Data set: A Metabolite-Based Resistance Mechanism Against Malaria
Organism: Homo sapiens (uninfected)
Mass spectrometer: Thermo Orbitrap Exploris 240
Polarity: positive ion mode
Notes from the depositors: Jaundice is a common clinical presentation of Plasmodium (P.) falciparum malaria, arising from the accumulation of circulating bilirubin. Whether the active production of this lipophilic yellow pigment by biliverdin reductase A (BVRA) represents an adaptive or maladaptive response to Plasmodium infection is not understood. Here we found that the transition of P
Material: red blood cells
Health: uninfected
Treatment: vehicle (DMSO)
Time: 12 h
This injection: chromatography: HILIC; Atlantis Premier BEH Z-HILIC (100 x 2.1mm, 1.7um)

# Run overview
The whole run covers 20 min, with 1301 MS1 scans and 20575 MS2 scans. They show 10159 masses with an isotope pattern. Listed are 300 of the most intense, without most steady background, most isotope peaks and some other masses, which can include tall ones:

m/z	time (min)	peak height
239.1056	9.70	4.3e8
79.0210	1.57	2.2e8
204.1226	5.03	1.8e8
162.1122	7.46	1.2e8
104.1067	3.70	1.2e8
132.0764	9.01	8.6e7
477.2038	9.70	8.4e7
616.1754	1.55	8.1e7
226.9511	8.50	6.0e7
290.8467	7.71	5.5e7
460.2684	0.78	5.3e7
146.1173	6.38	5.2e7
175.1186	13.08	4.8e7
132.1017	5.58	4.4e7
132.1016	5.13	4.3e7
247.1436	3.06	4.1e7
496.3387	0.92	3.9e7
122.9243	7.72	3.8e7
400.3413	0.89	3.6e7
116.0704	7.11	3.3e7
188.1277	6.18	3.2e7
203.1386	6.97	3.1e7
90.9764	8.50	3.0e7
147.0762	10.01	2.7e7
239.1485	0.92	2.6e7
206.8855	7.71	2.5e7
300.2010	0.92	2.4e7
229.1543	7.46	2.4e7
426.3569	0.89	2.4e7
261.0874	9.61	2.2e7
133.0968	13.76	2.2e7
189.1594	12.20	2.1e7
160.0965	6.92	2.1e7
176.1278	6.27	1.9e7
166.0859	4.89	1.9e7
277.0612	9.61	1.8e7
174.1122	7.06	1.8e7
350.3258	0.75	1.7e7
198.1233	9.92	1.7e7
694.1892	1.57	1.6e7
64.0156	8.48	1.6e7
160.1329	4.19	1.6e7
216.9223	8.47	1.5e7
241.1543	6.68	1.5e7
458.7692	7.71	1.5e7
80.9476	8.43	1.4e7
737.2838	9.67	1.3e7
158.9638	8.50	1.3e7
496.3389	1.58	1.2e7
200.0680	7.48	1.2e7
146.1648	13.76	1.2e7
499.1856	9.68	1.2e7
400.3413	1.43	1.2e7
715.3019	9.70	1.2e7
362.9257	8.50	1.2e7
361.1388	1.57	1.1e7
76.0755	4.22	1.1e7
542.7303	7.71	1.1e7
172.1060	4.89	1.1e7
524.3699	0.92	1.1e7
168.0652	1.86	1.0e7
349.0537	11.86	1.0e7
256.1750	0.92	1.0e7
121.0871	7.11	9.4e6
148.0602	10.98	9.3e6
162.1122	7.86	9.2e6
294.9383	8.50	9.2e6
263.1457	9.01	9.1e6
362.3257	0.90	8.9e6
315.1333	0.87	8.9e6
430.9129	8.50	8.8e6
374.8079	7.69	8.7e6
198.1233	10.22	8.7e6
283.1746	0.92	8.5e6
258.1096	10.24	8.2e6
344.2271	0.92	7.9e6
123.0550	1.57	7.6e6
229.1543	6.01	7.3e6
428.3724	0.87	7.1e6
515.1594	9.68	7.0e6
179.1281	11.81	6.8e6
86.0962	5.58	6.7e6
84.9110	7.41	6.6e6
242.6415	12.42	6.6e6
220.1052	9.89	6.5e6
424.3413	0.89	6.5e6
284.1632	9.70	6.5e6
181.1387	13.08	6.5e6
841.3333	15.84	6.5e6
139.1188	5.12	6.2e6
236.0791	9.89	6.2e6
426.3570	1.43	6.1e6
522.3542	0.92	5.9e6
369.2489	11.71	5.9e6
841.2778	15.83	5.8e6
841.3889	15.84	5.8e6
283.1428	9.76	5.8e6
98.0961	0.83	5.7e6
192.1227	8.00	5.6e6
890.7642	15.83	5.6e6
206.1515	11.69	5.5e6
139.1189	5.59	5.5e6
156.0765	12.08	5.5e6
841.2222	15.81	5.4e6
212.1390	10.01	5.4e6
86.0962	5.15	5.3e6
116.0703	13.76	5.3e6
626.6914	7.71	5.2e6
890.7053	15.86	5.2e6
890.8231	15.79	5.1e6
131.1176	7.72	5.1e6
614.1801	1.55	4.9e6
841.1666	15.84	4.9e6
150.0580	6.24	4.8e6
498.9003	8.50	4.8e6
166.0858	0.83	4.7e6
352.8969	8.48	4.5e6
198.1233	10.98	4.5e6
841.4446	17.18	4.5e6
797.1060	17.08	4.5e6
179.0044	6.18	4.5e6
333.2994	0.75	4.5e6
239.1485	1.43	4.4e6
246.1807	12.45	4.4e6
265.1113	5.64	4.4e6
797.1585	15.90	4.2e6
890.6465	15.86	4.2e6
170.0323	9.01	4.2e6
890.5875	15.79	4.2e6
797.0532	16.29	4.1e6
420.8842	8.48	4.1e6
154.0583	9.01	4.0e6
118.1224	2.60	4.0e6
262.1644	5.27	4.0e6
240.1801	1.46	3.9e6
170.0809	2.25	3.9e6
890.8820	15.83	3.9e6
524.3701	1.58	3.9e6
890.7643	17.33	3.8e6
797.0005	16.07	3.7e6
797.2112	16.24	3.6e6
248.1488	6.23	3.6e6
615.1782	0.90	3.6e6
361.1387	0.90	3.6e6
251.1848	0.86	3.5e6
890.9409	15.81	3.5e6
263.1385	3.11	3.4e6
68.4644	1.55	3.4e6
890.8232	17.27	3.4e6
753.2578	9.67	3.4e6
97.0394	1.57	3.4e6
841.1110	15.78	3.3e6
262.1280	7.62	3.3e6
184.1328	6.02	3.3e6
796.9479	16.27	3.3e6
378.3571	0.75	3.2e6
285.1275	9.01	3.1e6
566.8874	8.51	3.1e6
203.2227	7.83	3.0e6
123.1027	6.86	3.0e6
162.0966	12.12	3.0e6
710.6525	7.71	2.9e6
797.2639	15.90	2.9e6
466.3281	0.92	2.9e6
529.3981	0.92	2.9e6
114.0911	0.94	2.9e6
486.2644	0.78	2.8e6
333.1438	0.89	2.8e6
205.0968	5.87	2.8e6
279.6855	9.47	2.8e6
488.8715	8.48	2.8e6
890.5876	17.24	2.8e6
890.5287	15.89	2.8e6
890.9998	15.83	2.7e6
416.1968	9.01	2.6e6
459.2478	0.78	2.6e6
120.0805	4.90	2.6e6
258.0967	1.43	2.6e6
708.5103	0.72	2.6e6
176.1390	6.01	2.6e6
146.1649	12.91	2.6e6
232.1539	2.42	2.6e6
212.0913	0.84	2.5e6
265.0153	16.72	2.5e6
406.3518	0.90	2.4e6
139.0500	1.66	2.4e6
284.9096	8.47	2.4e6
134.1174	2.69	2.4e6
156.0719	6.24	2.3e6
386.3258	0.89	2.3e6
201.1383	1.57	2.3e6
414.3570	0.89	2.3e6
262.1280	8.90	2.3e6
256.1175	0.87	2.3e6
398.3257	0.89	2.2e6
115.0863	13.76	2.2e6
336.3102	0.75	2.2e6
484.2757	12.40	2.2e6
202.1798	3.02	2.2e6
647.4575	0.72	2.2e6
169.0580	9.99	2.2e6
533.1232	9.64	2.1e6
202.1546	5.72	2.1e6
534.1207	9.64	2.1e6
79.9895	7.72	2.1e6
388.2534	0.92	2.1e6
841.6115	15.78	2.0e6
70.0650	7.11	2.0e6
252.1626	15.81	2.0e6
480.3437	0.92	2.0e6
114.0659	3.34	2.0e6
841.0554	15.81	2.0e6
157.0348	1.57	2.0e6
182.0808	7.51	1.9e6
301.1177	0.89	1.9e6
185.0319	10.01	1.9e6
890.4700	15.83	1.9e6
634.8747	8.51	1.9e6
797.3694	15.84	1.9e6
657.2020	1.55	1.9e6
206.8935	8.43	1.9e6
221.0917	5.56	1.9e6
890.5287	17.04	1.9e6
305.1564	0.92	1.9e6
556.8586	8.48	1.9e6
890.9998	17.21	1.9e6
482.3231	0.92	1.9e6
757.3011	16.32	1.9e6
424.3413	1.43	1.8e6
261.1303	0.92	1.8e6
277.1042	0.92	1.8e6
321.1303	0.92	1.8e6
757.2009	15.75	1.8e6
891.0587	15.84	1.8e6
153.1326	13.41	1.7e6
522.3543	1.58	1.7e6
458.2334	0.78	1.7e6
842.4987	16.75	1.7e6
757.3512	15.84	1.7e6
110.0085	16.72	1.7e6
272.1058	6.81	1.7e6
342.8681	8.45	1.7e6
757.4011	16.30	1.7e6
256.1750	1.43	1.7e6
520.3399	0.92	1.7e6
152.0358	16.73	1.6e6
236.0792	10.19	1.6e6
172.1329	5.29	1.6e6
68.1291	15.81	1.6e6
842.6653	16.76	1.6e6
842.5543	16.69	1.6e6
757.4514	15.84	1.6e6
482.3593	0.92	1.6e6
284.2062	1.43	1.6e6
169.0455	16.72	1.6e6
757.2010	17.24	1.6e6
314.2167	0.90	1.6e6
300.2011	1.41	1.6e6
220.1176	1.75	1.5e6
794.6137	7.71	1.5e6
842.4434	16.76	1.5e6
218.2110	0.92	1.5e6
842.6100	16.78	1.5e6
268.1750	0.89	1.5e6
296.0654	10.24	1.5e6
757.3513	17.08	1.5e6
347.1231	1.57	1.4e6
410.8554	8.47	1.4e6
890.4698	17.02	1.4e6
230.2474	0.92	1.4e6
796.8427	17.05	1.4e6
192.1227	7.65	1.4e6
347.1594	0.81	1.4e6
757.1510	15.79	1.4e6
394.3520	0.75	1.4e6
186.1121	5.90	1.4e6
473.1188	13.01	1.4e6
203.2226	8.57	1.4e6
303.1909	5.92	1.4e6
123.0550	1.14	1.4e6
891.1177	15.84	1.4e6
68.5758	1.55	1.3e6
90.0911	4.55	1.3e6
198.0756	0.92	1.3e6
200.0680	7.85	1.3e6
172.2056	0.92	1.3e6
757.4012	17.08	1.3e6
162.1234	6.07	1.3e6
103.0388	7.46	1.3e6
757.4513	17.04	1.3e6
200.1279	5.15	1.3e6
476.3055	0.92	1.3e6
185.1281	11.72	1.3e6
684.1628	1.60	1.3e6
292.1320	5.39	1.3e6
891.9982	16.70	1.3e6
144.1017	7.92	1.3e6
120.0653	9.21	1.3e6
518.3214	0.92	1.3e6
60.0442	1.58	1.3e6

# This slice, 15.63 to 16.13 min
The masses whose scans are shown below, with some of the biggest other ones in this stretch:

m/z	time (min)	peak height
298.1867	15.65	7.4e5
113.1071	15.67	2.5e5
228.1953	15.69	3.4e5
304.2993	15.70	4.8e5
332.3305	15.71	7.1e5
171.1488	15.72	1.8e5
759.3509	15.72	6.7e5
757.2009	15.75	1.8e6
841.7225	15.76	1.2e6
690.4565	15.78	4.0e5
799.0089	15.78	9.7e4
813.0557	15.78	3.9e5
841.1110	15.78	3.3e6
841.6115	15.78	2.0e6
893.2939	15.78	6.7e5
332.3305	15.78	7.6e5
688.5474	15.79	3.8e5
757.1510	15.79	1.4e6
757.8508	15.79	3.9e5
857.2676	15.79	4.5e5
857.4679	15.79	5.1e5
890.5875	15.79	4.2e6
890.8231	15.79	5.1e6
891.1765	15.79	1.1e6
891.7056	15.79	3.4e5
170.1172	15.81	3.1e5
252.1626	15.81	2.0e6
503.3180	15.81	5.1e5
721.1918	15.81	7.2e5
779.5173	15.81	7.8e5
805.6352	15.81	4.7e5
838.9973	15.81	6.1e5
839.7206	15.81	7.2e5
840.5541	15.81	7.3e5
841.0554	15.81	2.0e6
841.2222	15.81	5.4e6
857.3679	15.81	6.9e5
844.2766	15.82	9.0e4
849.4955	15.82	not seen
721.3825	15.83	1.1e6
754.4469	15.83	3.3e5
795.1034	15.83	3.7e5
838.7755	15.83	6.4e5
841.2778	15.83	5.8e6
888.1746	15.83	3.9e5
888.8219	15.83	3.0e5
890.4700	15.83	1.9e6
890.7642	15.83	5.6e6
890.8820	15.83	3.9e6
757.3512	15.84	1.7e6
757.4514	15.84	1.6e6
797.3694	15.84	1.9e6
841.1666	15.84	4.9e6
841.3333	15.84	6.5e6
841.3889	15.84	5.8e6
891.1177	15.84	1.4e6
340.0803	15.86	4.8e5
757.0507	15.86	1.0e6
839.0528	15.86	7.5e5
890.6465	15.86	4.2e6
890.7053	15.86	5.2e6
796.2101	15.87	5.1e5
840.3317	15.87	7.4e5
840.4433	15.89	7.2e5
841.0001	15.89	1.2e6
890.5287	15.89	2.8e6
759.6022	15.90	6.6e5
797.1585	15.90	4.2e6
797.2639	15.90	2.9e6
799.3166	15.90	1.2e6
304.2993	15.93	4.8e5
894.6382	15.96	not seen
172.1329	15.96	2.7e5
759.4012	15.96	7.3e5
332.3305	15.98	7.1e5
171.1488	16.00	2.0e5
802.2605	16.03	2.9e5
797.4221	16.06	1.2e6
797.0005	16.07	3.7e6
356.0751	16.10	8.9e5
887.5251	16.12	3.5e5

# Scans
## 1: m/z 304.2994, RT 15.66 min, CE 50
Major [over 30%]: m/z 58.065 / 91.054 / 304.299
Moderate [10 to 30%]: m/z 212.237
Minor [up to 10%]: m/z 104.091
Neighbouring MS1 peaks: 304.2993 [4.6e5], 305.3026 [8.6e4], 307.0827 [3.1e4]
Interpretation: Benzododecinium, CCCCCCCCCCCC[N+](C)(C)Cc1ccccc1 or a close isomer (C21H38N, [M]+). Likely class: Benzene and substituted derivatives.
Assigned peaks:
58.065 C3H8N+
91.054 C7H7+
212.237 C14H30N+ (loss of C7H8)
304.299 C21H38N+ (precursor)

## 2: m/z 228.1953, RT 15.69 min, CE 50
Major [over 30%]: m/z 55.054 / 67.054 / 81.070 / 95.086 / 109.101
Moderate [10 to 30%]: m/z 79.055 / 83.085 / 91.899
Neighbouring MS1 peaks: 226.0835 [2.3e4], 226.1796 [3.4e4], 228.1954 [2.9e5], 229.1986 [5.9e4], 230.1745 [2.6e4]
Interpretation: The ion is C13H26NO2+.
Assigned peaks:
55.054 C4H7+ (loss of C9H19NO2)
67.054 C5H7+ (loss of C8H19NO2)
79.055 C6H7+
81.070 C6H9+ (loss of C7H17NO2)
83.085 C6H11+ (loss of C7H15NO2)
95.086 C7H11+ (loss of C6H15NO2)
109.101 C8H13+ (loss of C5H13NO2)

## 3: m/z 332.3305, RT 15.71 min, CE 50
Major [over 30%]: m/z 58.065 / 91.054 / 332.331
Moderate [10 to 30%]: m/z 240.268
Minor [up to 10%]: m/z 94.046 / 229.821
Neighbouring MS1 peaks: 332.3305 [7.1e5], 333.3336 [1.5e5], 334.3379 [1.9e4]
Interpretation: The ion is C23H42N+. Likely class: Benzene and substituted derivatives.
Assigned peaks:
58.065 C3H8N+
91.054 C7H7+
240.268 C16H34N+ (loss of C7H8)
332.331 C23H42N+ (precursor)

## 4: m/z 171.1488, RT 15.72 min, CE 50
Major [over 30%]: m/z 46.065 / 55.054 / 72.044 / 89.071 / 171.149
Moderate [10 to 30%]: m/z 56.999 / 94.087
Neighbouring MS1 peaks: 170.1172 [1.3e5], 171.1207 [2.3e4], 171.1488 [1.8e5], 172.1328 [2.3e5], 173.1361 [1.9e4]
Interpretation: 3-Cyclohexyl-1,1-dimethylurea, CN(C)C(=O)NC1CCCCC1; C9H18N2O, [M+H]+. No standard was run. Likely class: Organic carbonic acids and derivatives.
Assigned peaks:
46.065 C2H8N+ (loss of C7H11NO)
55.054 C4H7+ (loss of C5H12N2O)
72.044 C3H6NO+ (loss of C6H13N)
89.071 C3H9N2O+ (loss of C6H10)
171.149 C9H19N2O+ (precursor)
Chance of each structure for C9H18N2O [M+H]+:
3-Cyclohexyl-1,1-dimethylurea, CN(C)C(=O)NC1CCCCC1: 0.90
not listed: 0.10

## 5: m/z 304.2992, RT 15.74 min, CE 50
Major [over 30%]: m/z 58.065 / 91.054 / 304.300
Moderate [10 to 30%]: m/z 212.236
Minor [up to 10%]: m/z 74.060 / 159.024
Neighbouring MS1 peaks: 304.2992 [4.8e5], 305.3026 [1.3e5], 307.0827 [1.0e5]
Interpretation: Benzododecinium, CCCCCCCCCCCC[N+](C)(C)Cc1ccccc1 or a close isomer (C21H38N, [M]+). Likely class: Benzene and substituted derivatives.
Assigned peaks:
58.065 C3H8N+
91.054 C7H7+
212.236 C14H30N+ (loss of C7H8)
304.300 C21H38N+ (precursor)

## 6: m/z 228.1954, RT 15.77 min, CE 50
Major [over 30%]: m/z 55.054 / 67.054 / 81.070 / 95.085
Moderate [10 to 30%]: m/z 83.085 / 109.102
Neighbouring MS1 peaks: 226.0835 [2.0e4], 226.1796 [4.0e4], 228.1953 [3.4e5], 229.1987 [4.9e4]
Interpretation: The ion is C13H26NO2+.
Assigned peaks:
55.054 C4H7+ (loss of C9H19NO2)
67.054 C5H7+ (loss of C8H19NO2)
81.070 C6H9+ (loss of C7H17NO2)
83.085 C6H11+ (loss of C7H15NO2)
95.085 C7H11+ (loss of C6H15NO2)
109.102 C8H13+ (loss of C5H13NO2)

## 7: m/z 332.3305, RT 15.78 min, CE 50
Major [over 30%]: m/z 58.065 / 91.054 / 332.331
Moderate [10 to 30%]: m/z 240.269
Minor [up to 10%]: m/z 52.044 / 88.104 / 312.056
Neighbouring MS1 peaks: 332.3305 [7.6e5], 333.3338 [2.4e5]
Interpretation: Benzyl-dimethyl-tetradecylammonium, CCCCCCCCCCCCCC[N+](C)(C)Cc1ccccc1 or a close isomer (C23H42N, [M]+). Likely class: Benzene and substituted derivatives.
Assigned peaks:
58.065 C3H8N+
91.054 C7H7+
240.269 C16H34N+ (loss of C7H8)
332.331 C23H42N+ (precursor)

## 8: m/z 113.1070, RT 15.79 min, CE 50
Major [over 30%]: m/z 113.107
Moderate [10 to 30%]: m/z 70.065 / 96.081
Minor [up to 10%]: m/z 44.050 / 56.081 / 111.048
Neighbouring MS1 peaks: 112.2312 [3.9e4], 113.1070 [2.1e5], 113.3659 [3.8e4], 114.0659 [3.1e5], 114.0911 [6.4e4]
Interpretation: The ion is C6H13N2+.
Assigned peaks:
44.050 C2H6N+ (loss of C4H7N)
70.065 C4H8N+ (loss of C2H5N)
96.081 C6H10N+ (loss of NH3)
113.107 C6H13N2+ (precursor)
Chance of each structure for C6H12N2 [M+H]+:
2,4,5-trimethyl-2,3-dihydro-1H-imidazole, CC1=C(C)NC(C)N1: 0.06
5,6-dimethyl-1,2,3,6-tetrahydropyrazine, CC1=NCCNC1C: 0.06
1,2,3,6,7,8-hexahydro-1,4-diazocine, C1=NCCNCCC1: 0.06
1-[(2R)-pyrrolidin-2-yl]ethanimine, CC(=N)C1CCCN1: 0.03
not listed: 0.79

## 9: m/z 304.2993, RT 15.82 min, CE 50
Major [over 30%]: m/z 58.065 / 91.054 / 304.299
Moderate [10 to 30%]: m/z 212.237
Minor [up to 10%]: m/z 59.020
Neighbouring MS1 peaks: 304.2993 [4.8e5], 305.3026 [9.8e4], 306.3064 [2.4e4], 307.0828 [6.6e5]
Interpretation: Benzododecinium, CCCCCCCCCCCC[N+](C)(C)Cc1ccccc1 or a close isomer (C21H38N, [M]+). Likely class: Benzene and substituted derivatives.
Assigned peaks:
58.065 C3H8N+
91.054 C7H7+
212.237 C14H30N+ (loss of C7H8)
304.299 C21H38N+ (precursor)

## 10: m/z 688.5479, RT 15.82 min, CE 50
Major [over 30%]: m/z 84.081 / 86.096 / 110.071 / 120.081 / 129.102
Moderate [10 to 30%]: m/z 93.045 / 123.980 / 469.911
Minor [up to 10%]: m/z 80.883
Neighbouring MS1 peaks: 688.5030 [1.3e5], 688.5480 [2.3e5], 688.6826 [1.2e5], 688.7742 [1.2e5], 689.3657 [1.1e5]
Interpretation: By mass alone: 129.102 C6H13N2O+, 120.081 C8H10N+, 110.071 C5H8N3+, 93.045 C5H5N2+, 86.096 C5H12N+, 84.081 C5H10N+. Possible markers: 120.081 (phenylalanine immonium), 110.071 (histidine immonium), 86.096 (leucine or isoleucine immonium). The spectrum may be mixed.

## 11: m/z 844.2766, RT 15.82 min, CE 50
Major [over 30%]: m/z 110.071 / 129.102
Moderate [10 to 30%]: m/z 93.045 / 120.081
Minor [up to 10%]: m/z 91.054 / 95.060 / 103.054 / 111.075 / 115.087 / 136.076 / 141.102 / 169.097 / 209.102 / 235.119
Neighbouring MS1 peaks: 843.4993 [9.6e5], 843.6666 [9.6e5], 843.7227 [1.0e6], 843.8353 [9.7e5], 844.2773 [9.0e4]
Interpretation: By mass alone: 169.097 C8H13N2O2+, 141.102 C7H13N2O+, 136.076 C8H10NO+, 129.102 C6H13N2O+, 120.081 C8H10N+, 110.071 C5H8N3+, 103.054 C8H7+, 95.060 C5H7N2+, 93.045 C5H5N2+. Possible markers: 120.081 (phenylalanine immonium), 110.071 (histidine immonium). The spectrum may be mixed.

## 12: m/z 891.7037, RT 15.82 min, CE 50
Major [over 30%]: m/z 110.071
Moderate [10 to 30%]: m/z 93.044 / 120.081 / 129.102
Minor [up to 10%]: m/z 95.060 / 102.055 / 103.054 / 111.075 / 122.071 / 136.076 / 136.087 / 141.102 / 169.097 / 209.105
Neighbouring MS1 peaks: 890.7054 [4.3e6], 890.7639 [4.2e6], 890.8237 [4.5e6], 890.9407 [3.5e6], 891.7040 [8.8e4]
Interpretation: By mass alone: 141.102 C7H13N2O+, 136.076 C8H10NO+, 129.102 C6H13N2O+, 120.081 C8H10N+, 110.071 C5H8N3+, 93.044 C5H5N2+. Possible markers: 120.081 (phenylalanine immonium), 110.071 (histidine immonium). The spectrum may be mixed.

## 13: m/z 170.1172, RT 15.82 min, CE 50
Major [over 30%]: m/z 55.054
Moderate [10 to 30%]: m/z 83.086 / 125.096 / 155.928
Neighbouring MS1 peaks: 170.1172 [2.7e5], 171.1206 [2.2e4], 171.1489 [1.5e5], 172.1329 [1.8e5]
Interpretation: The ion is C9H16NO2+.
Assigned peaks:
55.054 C4H7+ (loss of C5H9NO2)
83.086 C6H11+ (loss of C3H5NO2)
125.096 C8H13O+ (loss of CH3NO)

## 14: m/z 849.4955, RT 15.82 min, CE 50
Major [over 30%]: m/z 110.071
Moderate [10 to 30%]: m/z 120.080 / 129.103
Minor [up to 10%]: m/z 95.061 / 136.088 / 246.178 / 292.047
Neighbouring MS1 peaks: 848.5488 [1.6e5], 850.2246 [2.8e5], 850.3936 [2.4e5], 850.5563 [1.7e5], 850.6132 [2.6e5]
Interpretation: By mass alone: 120.080 C8H10N+, 110.071 C5H8N3+. Possible markers: 120.080 (phenylalanine immonium), 110.071 (histidine immonium).

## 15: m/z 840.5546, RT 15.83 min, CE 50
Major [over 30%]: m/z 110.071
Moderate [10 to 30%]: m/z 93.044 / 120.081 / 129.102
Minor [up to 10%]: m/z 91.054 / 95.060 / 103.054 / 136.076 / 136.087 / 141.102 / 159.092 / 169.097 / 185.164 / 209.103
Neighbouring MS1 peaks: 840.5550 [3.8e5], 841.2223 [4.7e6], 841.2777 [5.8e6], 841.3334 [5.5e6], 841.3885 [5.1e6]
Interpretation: By mass alone: 169.097 C8H13N2O2+, 141.102 C7H13N2O+, 136.076 C8H10NO+, 129.102 C6H13N2O+, 120.081 C8H10N+, 110.071 C5H8N3+, 95.060 C5H7N2+, 93.044 C5H5N2+. Possible markers: 120.081 (phenylalanine immonium), 110.071 (histidine immonium). The spectrum may be mixed.

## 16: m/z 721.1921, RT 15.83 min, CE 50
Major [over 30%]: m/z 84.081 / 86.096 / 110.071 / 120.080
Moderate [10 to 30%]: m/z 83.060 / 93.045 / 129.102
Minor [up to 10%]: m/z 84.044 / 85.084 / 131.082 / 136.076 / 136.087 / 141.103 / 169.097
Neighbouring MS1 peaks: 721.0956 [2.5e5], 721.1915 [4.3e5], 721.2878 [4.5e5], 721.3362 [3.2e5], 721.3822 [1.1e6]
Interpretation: By mass alone: 169.097 C8H13N2O2+, 136.076 C8H10NO+, 129.102 C6H13N2O+, 120.080 C8H10N+, 110.071 C5H8N3+, 93.045 C5H5N2+, 86.096 C5H12N+, 84.081 C5H10N+, 84.044 C4H6NO+, 83.060 C4H7N2+. Possible markers: 120.080 (phenylalanine immonium), 110.071 (histidine immonium), 86.096 (leucine or isoleucine immonium). The spectrum may be mixed.

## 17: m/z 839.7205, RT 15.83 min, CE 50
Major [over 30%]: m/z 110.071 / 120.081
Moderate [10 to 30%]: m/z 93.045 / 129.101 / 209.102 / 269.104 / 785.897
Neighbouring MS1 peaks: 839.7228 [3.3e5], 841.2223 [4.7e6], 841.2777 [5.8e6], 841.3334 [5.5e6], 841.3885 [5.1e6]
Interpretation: Likely multiply charged ion. This ion alone may not settle the call. The spectrum may be mixed.

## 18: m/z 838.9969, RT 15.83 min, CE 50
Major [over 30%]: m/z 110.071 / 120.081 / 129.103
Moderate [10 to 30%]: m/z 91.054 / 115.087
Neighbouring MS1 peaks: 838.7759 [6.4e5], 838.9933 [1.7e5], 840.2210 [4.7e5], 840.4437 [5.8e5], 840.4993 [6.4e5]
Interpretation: Likely multiply charged ion. This ion alone may not settle the call. The spectrum may be mixed.

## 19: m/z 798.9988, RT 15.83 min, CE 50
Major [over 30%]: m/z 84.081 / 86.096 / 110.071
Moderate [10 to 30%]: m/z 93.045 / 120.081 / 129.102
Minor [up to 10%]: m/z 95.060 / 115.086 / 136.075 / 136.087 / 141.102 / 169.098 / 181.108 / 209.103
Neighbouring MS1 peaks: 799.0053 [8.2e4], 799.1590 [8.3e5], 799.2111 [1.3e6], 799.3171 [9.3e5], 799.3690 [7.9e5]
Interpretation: By mass alone: 141.102 C7H13N2O+, 136.075 C8H10NO+, 129.102 C6H13N2O+, 120.081 C8H10N+, 115.086 C5H11N2O+, 110.071 C5H8N3+, 95.060 C5H7N2+, 93.045 C5H5N2+, 86.096 C5H12N+, 84.081 C5H10N+. Possible markers: 120.081 (phenylalanine immonium), 110.071 (histidine immonium), 86.096 (leucine or isoleucine immonium). The spectrum may be mixed.

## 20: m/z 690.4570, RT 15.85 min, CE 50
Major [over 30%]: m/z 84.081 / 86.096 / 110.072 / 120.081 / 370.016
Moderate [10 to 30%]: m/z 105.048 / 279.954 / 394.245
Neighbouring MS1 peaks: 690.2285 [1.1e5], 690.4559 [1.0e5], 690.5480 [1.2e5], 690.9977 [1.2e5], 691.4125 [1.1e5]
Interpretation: By mass alone: 120.081 C8H10N+, 110.072 C5H8N3+, 86.096 C5H12N+, 84.081 C5H10N+. Possible markers: 120.081 (phenylalanine immonium), 110.072 (histidine immonium), 86.096 (leucine or isoleucine immonium). The spectrum may be mixed.

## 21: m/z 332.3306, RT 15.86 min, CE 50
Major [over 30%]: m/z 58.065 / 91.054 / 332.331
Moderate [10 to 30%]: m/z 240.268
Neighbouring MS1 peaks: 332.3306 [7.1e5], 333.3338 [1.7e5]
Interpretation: Benzyl-dimethyl-tetradecylammonium, CCCCCCCCCCCCCC[N+](C)(C)Cc1ccccc1 or a close isomer (C23H42N, [M]+).
Assigned peaks:
58.065 C3H8N+
91.054 C7H7+
240.268 C16H34N+ (loss of C7H8)
332.331 C23H42N+ (precursor)

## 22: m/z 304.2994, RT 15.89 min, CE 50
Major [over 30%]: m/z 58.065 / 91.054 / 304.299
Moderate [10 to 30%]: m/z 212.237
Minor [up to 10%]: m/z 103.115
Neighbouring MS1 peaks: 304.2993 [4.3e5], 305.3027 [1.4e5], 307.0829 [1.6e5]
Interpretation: Benzododecinium, CCCCCCCCCCCC[N+](C)(C)Cc1ccccc1 or a close isomer (C21H38N, [M]+). Likely class: Benzene and substituted derivatives.
Assigned peaks:
58.065 C3H8N+
91.054 C7H7+
212.237 C14H30N+ (loss of C7H8)
304.299 C21H38N+ (precursor)

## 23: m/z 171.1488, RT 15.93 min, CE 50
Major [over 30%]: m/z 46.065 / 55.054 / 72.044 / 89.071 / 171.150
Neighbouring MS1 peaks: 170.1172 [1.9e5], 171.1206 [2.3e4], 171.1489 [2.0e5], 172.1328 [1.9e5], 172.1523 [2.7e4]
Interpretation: 3-Cyclohexyl-1,1-dimethylurea, CN(C)C(=O)NC1CCCCC1; C9H18N2O, [M+H]+. No standard was run. Likely class: Organic carbonic acids and derivatives.
Assigned peaks:
46.065 C2H8N+ (loss of C7H11NO)
55.054 C4H7+ (loss of C5H12N2O)
72.044 C3H6NO+ (loss of C6H13N)
89.071 C3H9N2O+ (loss of C6H10)
171.150 C9H19N2O+ (precursor)
Chance of each structure for C9H18N2O [M+H]+:
3-Cyclohexyl-1,1-dimethylurea, CN(C)C(=O)NC1CCCCC1: 0.92
not listed: 0.08

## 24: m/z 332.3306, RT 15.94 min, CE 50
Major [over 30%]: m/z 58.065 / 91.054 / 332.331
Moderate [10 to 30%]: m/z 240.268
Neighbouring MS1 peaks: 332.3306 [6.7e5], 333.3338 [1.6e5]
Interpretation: Benzyl-dimethyl-tetradecylammonium, CCCCCCCCCCCCCC[N+](C)(C)Cc1ccccc1 or a close isomer (C23H42N, [M]+). Likely class: Benzene and substituted derivatives.
Assigned peaks:
58.065 C3H8N+
91.054 C7H7+
240.268 C16H34N+ (loss of C7H8)
332.331 C23H42N+ (precursor)

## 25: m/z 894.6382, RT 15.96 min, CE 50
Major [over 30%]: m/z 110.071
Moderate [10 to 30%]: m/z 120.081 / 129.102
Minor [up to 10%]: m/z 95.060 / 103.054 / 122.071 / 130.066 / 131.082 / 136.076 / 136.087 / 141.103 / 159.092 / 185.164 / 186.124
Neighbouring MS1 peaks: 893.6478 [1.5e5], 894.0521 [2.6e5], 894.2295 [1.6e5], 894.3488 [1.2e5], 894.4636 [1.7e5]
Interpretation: By mass alone: 141.103 C7H13N2O+, 136.076 C8H10NO+, 129.102 C6H13N2O+, 120.081 C8H10N+, 110.071 C5H8N3+. Possible markers: 120.081 (phenylalanine immonium), 110.071 (histidine immonium).

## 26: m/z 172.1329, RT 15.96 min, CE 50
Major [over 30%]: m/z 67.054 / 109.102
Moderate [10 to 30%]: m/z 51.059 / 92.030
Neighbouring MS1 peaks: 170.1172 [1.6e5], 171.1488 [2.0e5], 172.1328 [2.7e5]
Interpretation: The ion is C9H18NO2+.
Assigned peaks:
67.054 C5H7+ (loss of C4H11NO2)
109.102 C8H13+ (loss of CH5NO2)

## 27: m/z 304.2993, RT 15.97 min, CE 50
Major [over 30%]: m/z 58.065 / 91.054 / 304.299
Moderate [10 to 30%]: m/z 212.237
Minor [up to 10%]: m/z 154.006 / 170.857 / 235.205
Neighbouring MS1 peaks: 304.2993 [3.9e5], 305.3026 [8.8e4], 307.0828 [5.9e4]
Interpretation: Benzododecinium, CCCCCCCCCCCC[N+](C)(C)Cc1ccccc1 or a close isomer (C21H38N, [M]+). Likely class: Benzene and substituted derivatives.
Assigned peaks:
58.065 C3H8N+
91.054 C7H7+
212.237 C14H30N+ (loss of C7H8)
304.299 C21H38N+ (precursor)

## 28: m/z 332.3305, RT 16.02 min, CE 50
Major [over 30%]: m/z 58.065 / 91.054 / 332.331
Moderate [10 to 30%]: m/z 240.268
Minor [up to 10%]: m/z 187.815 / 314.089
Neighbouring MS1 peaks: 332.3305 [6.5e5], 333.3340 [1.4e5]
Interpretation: The ion is C23H42N+. Likely class: Benzene and substituted derivatives.
Assigned peaks:
58.065 C3H8N+
91.054 C7H7+
240.268 C16H34N+ (loss of C7H8)
332.331 C23H42N+ (precursor)

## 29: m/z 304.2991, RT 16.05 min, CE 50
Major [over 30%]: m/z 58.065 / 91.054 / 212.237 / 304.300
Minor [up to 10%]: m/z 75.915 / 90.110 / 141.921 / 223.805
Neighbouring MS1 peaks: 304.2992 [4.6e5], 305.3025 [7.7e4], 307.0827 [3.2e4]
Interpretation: The ion is C21H38N+.
Assigned peaks:
58.065 C3H8N+
91.054 C7H7+
212.237 C14H30N+ (loss of C7H8)
304.300 C21H38N+ (precursor)

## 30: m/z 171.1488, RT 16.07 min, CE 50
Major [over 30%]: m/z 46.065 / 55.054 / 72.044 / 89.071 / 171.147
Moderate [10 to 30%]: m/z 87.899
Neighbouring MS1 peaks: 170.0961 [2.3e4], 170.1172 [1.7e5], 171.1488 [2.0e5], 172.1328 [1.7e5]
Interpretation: 3-Cyclohexyl-1,1-dimethylurea, CN(C)C(=O)NC1CCCCC1; C9H18N2O, [M+H]+. No standard was run. Likely class: Organic carbonic acids and derivatives.
Assigned peaks:
46.065 C2H8N+ (loss of C7H11NO)
55.054 C4H7+ (loss of C5H12N2O)
72.044 C3H6NO+ (loss of C6H13N)
89.071 C3H9N2O+ (loss of C6H10)
171.147 C9H19N2O+ (precursor)
Chance of each structure for C9H18N2O [M+H]+:
3-Cyclohexyl-1,1-dimethylurea, CN(C)C(=O)NC1CCCCC1: 0.91
not listed: 0.09

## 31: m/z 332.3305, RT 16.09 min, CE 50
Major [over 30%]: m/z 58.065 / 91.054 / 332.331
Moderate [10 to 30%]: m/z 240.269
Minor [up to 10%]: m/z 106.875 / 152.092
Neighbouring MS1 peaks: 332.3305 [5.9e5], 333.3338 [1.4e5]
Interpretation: The ion is C23H42N+.
Assigned peaks:
58.065 C3H8N+
91.054 C7H7+
240.269 C16H34N+ (loss of C7H8)
332.331 C23H42N+ (precursor)

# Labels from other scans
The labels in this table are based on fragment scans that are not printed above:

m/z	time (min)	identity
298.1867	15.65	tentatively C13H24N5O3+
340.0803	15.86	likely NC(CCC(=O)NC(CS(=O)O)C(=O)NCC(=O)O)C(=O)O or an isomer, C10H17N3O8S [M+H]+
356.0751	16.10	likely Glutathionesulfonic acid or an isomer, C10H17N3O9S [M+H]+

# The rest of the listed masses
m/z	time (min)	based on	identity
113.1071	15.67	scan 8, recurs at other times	C6H13N2+ (perhaps background, or a peak's tail)
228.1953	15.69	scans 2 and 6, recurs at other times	C13H26NO2+ (perhaps background, or a peak's tail)
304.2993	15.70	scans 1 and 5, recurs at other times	Benzododecinium or an isomer, C21H38N [M]+, usually a lab contaminant (perhaps background, or a peak's tail)
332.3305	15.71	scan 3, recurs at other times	C23H42N+ (perhaps background, or a peak's tail)
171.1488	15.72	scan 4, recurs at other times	3-Cyclohexyl-1,1-dimethylurea, C9H18N2O [M+H]+ (perhaps background, or a peak's tail)
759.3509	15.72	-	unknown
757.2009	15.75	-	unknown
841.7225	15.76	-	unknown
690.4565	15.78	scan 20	unknown
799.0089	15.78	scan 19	unknown
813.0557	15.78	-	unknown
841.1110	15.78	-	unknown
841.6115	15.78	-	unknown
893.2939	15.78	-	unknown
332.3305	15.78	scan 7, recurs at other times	Benzyl-dimethyl-tetradecylammonium or an isomer, C23H42N [M]+, usually a lab contaminant (perhaps background, or a peak's tail)
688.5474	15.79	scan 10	unknown
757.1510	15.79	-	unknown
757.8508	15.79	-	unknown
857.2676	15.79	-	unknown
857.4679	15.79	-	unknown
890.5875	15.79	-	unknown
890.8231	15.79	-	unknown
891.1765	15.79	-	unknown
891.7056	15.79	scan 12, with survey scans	probably an isotope peak of 889.7049
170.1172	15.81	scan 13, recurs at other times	C9H16NO2+ (perhaps background, or a peak's tail)
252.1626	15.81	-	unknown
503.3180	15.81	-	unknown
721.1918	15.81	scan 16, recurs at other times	unknown (perhaps background, or a peak's tail)
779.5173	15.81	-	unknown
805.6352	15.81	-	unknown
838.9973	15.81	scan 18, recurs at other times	probably a multiply charged ion (perhaps background, or a peak's tail)
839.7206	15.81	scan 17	probably a multiply charged ion
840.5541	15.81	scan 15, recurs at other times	unknown (perhaps background, or a peak's tail)
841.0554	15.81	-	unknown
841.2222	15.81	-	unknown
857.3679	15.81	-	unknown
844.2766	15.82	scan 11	unknown
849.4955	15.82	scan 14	unknown
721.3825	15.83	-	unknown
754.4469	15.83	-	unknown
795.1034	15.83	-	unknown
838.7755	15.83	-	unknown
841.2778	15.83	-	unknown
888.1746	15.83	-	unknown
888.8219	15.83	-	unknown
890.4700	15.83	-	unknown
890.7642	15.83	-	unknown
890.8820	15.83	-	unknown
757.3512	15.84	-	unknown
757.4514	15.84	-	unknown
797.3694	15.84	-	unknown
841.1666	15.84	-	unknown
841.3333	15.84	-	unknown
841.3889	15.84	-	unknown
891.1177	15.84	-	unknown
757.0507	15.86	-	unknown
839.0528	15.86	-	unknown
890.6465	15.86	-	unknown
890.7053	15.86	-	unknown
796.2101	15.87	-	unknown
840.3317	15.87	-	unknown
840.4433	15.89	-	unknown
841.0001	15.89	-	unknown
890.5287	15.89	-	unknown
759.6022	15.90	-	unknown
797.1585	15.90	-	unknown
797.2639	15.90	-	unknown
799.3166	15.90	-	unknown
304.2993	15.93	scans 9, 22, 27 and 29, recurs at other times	Benzododecinium or an isomer, C21H38N [M]+, usually a lab contaminant (perhaps background, or a peak's tail)
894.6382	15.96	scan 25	unknown
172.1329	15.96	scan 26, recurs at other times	C9H18NO2+ (perhaps background, or a peak's tail)
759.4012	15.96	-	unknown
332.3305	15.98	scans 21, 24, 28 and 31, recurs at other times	Benzyl-dimethyl-tetradecylammonium or an isomer, C23H42N [M]+, usually a lab contaminant (perhaps background, or a peak's tail)
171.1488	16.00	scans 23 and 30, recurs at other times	3-Cyclohexyl-1,1-dimethylurea, C9H18N2O [M+H]+ (perhaps background, or a peak's tail)
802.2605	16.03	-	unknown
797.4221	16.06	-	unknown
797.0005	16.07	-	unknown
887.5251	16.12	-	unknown